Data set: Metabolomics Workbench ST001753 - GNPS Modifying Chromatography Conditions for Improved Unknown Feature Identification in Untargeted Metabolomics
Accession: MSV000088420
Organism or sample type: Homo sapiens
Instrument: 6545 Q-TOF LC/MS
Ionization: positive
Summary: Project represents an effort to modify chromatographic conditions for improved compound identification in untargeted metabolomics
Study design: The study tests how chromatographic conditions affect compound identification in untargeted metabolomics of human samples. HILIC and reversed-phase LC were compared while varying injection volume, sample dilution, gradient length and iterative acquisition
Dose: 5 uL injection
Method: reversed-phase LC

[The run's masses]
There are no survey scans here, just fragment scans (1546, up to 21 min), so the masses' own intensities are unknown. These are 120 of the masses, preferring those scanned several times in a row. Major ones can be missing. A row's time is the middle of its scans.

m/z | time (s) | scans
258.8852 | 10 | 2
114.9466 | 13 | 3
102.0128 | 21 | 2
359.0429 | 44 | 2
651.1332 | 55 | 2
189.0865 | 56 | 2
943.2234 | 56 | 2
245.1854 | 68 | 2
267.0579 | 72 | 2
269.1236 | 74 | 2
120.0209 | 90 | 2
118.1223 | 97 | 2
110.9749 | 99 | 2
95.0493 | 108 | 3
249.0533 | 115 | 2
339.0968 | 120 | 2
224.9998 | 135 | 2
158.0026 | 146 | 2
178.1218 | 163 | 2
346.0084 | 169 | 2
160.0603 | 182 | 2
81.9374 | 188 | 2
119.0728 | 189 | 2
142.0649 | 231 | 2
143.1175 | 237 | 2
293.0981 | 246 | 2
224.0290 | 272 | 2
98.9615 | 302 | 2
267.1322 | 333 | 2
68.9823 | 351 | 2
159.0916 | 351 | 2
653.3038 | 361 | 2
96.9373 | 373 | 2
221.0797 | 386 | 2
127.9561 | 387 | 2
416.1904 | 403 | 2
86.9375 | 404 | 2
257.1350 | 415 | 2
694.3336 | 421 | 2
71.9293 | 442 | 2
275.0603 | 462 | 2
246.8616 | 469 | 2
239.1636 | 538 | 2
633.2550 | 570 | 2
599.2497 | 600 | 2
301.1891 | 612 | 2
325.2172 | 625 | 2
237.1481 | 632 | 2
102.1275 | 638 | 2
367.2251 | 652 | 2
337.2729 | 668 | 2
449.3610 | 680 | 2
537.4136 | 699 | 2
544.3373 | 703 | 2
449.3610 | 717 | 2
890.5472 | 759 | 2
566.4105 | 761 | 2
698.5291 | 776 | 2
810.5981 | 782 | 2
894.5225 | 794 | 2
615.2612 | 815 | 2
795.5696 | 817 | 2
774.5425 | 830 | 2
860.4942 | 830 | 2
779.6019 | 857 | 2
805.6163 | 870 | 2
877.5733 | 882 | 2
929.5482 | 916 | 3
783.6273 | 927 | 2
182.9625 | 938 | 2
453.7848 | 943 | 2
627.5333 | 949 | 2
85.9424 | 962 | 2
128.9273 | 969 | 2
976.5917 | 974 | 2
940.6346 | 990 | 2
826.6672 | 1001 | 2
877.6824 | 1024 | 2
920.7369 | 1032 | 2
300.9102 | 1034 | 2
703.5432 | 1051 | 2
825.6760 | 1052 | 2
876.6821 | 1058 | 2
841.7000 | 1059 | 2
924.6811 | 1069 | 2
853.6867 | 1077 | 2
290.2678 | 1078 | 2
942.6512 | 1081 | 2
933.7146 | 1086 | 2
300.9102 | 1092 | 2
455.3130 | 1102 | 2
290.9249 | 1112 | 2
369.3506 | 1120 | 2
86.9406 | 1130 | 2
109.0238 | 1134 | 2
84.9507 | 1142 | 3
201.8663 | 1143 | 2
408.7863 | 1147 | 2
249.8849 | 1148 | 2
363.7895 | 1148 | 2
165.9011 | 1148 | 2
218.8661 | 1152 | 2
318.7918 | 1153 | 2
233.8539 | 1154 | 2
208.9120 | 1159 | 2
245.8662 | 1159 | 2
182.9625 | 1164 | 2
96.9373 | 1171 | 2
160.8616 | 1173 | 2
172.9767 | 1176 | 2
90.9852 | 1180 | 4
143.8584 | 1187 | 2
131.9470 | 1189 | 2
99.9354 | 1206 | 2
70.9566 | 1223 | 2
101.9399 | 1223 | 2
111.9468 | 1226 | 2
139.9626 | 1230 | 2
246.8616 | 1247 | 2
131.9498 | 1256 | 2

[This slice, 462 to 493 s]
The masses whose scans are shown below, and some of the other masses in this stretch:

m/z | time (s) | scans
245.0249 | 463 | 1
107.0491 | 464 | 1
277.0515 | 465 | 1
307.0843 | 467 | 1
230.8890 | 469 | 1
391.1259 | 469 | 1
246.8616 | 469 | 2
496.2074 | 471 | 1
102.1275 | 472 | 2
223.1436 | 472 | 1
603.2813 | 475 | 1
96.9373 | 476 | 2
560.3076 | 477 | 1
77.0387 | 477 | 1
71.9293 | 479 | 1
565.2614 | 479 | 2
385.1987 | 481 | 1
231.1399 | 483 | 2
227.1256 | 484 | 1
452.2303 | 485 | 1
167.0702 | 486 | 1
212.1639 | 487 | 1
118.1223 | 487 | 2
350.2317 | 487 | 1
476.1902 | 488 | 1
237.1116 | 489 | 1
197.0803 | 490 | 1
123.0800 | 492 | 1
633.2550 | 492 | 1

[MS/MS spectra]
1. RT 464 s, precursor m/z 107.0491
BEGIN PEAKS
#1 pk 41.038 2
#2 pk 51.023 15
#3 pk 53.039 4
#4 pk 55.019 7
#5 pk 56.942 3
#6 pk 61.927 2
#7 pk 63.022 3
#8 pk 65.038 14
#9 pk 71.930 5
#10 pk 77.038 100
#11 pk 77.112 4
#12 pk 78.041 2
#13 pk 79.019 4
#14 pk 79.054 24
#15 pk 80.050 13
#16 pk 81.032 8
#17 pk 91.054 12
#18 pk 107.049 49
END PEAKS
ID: The ion is C7H7O+.
Peak formulas, by exact mass: 51.023 C4H3+ (C3H4O lost); 55.019 C3H3O+ (C4H4 lost); 65.038 C5H5+ (C2H2O lost); 77.038 C6H5+ (CH2O lost); 79.054 C6H7+ (CO lost); 81.032 C5H5O+ (C2H2 lost); 107.049 C7H7O+ precursor

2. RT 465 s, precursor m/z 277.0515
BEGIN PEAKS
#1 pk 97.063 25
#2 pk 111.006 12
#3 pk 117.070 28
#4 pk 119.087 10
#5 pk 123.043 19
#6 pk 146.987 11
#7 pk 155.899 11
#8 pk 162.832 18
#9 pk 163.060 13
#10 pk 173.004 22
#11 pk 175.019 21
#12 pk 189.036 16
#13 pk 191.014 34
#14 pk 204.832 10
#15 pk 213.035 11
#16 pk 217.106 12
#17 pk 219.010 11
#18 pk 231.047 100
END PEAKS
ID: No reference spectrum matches. Tentative formulas, best first: C14H13O4S+ 0.15. Precursor loses CH2O2 + H2O to 213.035. Low-mass fragments fit 117.070 C9H9+.

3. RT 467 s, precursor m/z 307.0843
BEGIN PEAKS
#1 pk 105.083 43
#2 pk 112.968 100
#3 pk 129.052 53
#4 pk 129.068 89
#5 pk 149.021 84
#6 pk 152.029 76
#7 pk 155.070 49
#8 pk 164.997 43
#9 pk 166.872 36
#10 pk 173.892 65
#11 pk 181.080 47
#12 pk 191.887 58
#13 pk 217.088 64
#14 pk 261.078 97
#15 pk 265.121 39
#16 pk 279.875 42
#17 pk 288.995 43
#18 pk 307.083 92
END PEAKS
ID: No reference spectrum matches. No confident formula. Precursor loses CH2O2 to 261.078. Low-mass fragments fit 155.070 C8H11O3+.

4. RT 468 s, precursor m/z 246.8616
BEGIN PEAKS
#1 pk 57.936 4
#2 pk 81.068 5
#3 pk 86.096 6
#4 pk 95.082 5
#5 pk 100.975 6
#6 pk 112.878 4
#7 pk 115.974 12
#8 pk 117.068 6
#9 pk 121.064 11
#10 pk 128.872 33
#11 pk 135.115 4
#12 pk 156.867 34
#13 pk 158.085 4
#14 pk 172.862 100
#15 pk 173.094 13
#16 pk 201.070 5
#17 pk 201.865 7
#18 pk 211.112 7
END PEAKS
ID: Likely inorganic or metal-containing ion.

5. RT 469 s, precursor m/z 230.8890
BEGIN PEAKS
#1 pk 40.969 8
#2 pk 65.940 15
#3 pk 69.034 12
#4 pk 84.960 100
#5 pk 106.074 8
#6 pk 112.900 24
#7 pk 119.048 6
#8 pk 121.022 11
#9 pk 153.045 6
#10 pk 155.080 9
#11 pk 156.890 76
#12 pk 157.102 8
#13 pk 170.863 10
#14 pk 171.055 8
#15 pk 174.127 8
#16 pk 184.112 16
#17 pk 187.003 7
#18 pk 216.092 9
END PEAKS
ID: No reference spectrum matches. No confident formula.

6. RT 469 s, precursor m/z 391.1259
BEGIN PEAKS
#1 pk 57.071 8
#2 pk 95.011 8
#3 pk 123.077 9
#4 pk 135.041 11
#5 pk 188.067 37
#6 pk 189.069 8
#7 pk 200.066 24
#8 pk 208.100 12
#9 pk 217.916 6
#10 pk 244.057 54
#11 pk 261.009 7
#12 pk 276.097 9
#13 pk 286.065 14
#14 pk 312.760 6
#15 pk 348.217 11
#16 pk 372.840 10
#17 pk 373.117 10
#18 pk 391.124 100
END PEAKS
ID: Best ion formula, uncertain: C20H20N2NaO5+. Another ion of the same compound would help confirm this.
Peak formulas, by exact mass: 95.011 C5H3O2+; 123.077 C6H12NaO+; 135.041 C6H8NaO2+; 188.067 C9H11NNaO2+; 200.066 C10H11NNaO2+; 208.100 C14H12N2+•; 244.057 C11H11NNaO4+; 276.097 C16H15NNaO2+; 286.065 C13H13NNaO5+; 391.124 C20H20N2NaO5+ precursor

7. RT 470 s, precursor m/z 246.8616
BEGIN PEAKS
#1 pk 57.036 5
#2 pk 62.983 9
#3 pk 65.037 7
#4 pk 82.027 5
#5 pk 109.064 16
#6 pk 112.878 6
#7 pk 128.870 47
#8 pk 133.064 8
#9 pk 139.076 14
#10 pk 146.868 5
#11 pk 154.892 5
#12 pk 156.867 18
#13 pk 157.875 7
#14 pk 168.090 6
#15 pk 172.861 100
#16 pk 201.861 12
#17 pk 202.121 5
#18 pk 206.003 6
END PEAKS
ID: Likely inorganic or metal-containing ion.

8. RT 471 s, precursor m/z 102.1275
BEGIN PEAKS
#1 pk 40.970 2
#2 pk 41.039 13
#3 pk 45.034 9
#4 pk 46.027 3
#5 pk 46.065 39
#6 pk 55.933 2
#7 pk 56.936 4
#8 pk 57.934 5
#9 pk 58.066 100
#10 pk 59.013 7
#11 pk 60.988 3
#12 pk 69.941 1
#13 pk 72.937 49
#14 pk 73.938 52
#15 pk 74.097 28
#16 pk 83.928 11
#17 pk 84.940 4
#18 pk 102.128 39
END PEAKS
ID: Likely formula C6H15N ([M+H]+, ion C6H16N+).
Peak formulas, by exact mass: 41.039 C3H5+; 46.065 C2H8N+ (C4H8 lost); 58.066 C3H8N+ (C3H8 lost); 74.097 C4H12N+ (C2H4 lost); 102.128 C6H16N+ precursor
Ranked candidates for C6H15N [M+H]+: Triethylamine, CCN(CC)CC: 0.36; other: 0.64

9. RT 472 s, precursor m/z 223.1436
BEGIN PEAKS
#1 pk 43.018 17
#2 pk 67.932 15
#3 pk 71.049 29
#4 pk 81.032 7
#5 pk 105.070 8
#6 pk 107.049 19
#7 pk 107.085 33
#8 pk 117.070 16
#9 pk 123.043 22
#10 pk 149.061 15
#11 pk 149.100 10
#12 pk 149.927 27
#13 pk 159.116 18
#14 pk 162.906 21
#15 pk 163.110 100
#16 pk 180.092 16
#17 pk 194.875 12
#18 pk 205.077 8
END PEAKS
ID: Best ion formula, uncertain: C12H19N2O2+.
Peak formulas, by exact mass: 43.018 C2H3O+; 71.049 C4H7O+; 81.032 C5H5O+; 105.070 C8H9+; 107.049 C7H7O+; 107.085 C8H11+; 117.070 C9H9+; 123.043 C7H7O2+; 163.110 C11H15O+ (CH4N2O lost)

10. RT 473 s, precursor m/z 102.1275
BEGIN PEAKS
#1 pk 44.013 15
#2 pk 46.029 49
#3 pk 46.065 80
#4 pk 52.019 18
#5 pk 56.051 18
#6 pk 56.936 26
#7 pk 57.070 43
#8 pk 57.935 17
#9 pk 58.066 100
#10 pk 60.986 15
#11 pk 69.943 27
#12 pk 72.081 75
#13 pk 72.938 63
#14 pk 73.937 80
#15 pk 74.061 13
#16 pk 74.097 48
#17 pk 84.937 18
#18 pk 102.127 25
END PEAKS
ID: Likely formula C6H15N ([M+H]+, ion C6H16N+).

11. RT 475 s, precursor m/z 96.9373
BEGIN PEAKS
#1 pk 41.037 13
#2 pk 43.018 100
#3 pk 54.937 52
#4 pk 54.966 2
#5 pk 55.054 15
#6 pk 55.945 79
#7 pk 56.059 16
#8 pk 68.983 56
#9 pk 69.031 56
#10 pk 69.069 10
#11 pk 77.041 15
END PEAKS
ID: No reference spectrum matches. No confident formula.

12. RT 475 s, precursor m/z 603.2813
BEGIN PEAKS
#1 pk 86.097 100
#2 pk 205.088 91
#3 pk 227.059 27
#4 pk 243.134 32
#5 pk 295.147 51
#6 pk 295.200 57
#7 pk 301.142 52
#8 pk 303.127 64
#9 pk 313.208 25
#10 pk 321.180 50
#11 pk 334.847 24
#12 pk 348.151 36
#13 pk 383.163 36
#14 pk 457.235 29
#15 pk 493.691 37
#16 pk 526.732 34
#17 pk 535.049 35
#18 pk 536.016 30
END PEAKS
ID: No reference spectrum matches. Tentative formulas, best first: C33H39N4O7+ 0.25. Low-mass fragments fit 86.097 C5H12N+.

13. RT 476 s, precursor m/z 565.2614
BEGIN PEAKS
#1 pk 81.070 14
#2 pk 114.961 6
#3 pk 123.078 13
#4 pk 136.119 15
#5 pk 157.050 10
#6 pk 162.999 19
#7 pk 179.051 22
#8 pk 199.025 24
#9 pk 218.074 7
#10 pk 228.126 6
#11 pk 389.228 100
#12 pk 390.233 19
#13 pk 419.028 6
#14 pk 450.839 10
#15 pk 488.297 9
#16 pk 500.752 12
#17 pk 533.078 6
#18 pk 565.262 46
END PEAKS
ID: Best ion formula, uncertain: C27H42NaO11+.
Peak formulas, by exact mass: 81.070 C6H9+; 123.078 C6H12NaO+; 162.999 C6H4NaO4+; 389.228 C21H34NaO5+; 565.262 C27H42NaO11+ precursor

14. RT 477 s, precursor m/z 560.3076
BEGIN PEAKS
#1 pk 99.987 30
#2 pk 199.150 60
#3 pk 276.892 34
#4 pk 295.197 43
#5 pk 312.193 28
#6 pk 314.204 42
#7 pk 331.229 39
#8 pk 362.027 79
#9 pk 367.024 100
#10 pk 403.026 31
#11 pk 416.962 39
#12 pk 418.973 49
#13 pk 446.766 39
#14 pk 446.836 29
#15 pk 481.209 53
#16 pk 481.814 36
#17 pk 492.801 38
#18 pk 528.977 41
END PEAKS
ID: Best ion formula, uncertain: C27H46NO11+. Another ion of the same compound would help confirm this. Much of the strong signal is not assigned to this ion.

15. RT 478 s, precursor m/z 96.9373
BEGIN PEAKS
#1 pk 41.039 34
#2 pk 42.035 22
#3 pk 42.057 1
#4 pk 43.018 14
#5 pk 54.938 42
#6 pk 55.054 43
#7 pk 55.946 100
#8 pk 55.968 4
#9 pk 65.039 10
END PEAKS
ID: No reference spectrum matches. No confident formula.

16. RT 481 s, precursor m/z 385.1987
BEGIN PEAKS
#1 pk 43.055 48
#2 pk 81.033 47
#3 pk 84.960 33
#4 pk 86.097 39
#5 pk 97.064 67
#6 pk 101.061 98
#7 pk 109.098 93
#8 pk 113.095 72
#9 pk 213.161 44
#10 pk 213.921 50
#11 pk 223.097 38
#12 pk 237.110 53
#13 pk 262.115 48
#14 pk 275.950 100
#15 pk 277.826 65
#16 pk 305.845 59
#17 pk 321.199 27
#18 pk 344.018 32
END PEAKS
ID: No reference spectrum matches. No confident formula. Low-mass fragments fit 86.097 C5H12N+, 43.055 C3H7+.

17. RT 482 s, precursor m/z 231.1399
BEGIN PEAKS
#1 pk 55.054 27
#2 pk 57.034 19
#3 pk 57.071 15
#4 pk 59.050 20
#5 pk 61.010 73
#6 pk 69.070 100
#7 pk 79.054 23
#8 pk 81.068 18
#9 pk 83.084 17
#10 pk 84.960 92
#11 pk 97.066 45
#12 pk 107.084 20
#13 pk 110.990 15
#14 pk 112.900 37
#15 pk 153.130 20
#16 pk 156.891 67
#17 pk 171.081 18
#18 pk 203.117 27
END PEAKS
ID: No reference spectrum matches. No confident formula. Low-mass fragments fit 83.084 C6H11+, 69.070 C5H9+, 57.071 C4H9+, 57.034 C3H5O+, 55.054 C4H7+.

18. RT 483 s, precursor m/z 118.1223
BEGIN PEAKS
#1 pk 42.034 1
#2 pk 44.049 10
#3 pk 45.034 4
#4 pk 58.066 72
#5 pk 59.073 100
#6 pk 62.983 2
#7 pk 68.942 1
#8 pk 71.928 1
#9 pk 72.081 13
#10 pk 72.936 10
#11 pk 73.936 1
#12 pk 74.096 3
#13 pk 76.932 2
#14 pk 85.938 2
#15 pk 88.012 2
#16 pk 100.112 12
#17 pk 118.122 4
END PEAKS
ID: [M+H]+ of C6H15NO; a weak lead is N,N-Diethylethanolamine, CCN(CC)CCO or something close to it.
Peak formulas, by exact mass: 44.049 C2H6N+ (C4H10O lost); 45.034 C2H5O+ (C4H11N lost); 58.066 C3H8N+ (C3H8O lost); 72.081 C4H10N+ (C2H6O lost); 100.112 C6H14N+ (H2O lost); 118.122 C6H16NO+ precursor
Ranked candidates for C6H15NO [M+H]+: N,N-Diethylethanolamine, CCN(CC)CCO: 0.39; other: 0.61

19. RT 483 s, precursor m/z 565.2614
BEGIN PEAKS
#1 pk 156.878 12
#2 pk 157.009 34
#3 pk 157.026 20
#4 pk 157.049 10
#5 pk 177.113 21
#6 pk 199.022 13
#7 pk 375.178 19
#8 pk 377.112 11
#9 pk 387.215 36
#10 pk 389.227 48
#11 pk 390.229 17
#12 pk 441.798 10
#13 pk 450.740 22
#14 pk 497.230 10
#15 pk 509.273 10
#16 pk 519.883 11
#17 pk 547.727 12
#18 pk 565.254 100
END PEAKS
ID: Best ion formula, uncertain: C27H42NaO11+.
Peak formulas, by exact mass: 157.009 C4H6NaO5+; 157.026 C8H6NaO2+; 157.049 C7H9O4+; 199.022 C8H7O6+; 387.215 C23H31O5+; 389.227 C21H34NaO5+; 497.230 C23H38NaO10+ (C4H4O lost); 565.254 C27H42NaO11+ precursor

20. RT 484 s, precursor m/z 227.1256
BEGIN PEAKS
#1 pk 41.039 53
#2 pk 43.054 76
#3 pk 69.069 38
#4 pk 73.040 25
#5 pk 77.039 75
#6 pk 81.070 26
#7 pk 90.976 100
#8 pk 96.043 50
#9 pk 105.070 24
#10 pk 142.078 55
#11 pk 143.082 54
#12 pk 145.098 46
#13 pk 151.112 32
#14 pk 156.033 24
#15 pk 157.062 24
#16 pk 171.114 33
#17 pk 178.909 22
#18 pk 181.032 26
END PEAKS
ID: Best ion formula, uncertain: C10H20NaO4+. This spectrum alone may not be enough to confirm it.
Peak formulas, by exact mass: 41.039 C3H5+; 43.054 C3H7+; 69.069 C5H9+; 77.039 C6H5+; 81.070 C6H9+; 105.070 C8H9+

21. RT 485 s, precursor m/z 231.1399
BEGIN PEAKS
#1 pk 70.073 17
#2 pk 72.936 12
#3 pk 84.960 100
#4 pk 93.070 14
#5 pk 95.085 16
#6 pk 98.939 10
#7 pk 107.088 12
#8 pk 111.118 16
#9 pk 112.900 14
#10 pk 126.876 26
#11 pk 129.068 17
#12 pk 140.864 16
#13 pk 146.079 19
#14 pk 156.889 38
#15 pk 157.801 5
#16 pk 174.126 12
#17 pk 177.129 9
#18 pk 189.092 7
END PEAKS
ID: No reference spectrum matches. No confident formula. Low-mass fragments fit 95.085 C7H11+, 93.070 C7H9+.

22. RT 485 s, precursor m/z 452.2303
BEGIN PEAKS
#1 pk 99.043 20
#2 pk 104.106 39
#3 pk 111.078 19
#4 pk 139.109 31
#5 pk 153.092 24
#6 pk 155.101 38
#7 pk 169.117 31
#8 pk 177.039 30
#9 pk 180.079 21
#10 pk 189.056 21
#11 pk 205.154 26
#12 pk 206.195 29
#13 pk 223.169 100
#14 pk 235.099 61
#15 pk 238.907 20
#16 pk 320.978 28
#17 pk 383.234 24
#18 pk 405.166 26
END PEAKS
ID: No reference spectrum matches. No confident formula. Low-mass fragments fit 104.106 C5H14NO+.

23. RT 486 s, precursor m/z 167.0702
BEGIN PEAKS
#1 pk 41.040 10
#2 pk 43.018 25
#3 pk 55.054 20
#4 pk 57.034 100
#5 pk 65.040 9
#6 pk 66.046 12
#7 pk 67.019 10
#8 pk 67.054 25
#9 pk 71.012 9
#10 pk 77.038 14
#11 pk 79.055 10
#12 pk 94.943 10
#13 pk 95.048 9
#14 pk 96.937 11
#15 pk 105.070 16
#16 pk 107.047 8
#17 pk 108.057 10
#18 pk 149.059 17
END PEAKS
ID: The ion is C9H11O3+.
Peak formulas, by exact mass: 43.018 C2H3O+; 55.054 C4H7+; 57.034 C3H5O+; 67.054 C5H7+; 71.012 C3H3O2+ (C6H8O lost); 77.038 C6H5+ (C3H6O3 lost); 79.055 C6H7+ (C3H4O3 lost); 95.048 C6H7O+ (C3H4O2 lost); 105.070 C8H9+ (CH2O3 lost); 108.057 C7H8O+•; 149.059 C9H9O2+ (H2O lost)

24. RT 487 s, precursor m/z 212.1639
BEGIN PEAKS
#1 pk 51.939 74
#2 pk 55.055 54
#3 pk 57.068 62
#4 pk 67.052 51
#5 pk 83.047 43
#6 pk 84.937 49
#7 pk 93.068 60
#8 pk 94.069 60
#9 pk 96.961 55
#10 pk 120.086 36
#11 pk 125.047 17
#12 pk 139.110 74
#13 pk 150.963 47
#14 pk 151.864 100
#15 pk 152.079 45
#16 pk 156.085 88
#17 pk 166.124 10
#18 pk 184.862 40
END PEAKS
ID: Best ion formula, uncertain: C12H22NO2+. Much of the strong signal is not assigned to this ion.

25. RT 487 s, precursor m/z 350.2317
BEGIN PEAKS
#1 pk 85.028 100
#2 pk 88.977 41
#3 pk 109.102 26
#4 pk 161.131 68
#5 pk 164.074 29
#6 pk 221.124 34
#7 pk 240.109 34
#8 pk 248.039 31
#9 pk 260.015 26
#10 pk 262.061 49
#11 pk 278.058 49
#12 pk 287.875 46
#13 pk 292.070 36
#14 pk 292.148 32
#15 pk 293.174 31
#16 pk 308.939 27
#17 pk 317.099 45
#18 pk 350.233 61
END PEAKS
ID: Best ion formula, uncertain: C20H32NO4+. Much of the strong signal is not assigned to this ion.

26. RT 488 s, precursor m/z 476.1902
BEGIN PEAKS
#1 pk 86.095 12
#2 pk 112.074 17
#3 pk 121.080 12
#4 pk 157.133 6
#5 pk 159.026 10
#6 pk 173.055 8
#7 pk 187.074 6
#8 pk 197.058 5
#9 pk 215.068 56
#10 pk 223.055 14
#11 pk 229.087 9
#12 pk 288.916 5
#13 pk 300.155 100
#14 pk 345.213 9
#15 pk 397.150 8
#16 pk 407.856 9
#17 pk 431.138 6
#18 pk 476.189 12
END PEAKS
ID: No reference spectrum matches. No confident formula. Precursor loses C6H8O6 to 300.155. Low-mass fragments fit 157.133 C8H17N2O+, 86.095 C5H12N+.

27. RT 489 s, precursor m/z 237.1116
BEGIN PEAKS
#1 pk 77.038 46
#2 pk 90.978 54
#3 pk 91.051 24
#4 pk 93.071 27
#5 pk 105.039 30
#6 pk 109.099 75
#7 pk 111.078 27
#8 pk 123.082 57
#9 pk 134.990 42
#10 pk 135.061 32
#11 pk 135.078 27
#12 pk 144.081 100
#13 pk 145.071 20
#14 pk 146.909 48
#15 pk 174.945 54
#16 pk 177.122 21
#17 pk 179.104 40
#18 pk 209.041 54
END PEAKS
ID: Best ion formula, uncertain: C13H17O4+. This spectrum alone may not be enough to confirm it. Much of the strong signal is not assigned to this ion.

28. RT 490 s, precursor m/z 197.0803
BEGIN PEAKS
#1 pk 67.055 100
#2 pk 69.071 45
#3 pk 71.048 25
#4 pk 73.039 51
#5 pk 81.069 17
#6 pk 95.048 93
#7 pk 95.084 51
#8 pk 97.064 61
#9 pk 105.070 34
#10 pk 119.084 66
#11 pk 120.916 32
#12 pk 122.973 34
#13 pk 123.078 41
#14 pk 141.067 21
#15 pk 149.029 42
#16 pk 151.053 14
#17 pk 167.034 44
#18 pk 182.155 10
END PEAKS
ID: Likely formula C10H12O4 ([M+H]+, ion C10H13O4+).
Peak formulas, by exact mass: 67.055 C5H7+; 71.048 C4H7O+; 81.069 C6H9+; 95.048 C6H7O+; 95.084 C7H11+; 97.064 C6H9O+; 105.070 C8H9+ (C2H4O4 lost); 119.084 C9H11+ (CH2O4 lost)
Ranked candidates for C10H12O4 [M+H]+: Cantharidin, CC12C(=O)OC(=O)C1(C)C1CCC2O1: 0.43; other: 0.57

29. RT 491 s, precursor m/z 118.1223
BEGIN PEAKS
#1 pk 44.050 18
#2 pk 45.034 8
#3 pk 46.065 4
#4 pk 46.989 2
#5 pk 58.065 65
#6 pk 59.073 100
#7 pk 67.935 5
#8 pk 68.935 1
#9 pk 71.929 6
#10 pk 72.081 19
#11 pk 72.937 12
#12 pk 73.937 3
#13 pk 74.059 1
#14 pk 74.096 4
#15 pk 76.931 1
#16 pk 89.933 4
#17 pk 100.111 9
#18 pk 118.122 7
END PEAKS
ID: [M+H]+ of C6H15NO; a weak lead is N,N-Diethylethanolamine, CCN(CC)CCO or something close to it.
Peak formulas, by exact mass: 44.050 C2H6N+ (C4H10O lost); 45.034 C2H5O+ (C4H11N lost); 58.065 C3H8N+ (C3H8O lost); 72.081 C4H10N+ (C2H6O lost); 74.096 C4H12N+ (C2H4O lost); 100.111 C6H14N+ (H2O lost); 118.122 C6H16NO+ precursor
Ranked candidates for C6H15NO [M+H]+: N,N-Diethylethanolamine, CCN(CC)CCO: 0.40; other: 0.60

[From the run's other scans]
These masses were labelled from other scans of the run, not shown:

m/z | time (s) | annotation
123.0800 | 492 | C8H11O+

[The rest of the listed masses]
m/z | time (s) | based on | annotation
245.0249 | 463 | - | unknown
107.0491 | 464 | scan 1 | C7H7O+
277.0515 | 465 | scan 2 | unknown
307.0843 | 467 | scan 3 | unknown
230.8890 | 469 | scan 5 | unknown
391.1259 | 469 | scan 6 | tentatively C20H20N2NaO5+
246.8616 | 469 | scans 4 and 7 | probably an inorganic or metal-containing ion
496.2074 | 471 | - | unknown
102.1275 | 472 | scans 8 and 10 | probably C6H15N [M+H]+
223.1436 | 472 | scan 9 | tentatively C12H19N2O2+
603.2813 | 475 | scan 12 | unknown
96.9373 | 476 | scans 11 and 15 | unknown
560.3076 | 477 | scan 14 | tentatively C27H46NO11+ (the spectrum may be mixed)
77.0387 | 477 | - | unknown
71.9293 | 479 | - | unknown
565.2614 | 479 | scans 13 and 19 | tentatively C27H42NaO11+
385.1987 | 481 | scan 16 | unknown
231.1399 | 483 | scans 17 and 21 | unknown
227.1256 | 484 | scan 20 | tentatively C10H20NaO4+
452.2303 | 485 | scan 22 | unknown
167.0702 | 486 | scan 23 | C9H11O3+
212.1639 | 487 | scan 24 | tentatively C12H22NO2+ (the spectrum may be mixed)
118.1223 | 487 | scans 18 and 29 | tentatively N,N-Diethylethanolamine or an isomer, C6H15NO [M+H]+, usually a lab contaminant
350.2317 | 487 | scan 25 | tentatively C20H32NO4+ (the spectrum may be mixed)
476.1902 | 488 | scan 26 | unknown
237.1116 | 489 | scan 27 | tentatively C13H17O4+ (the spectrum may be mixed)
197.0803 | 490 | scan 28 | probably C10H12O4 [M+H]+
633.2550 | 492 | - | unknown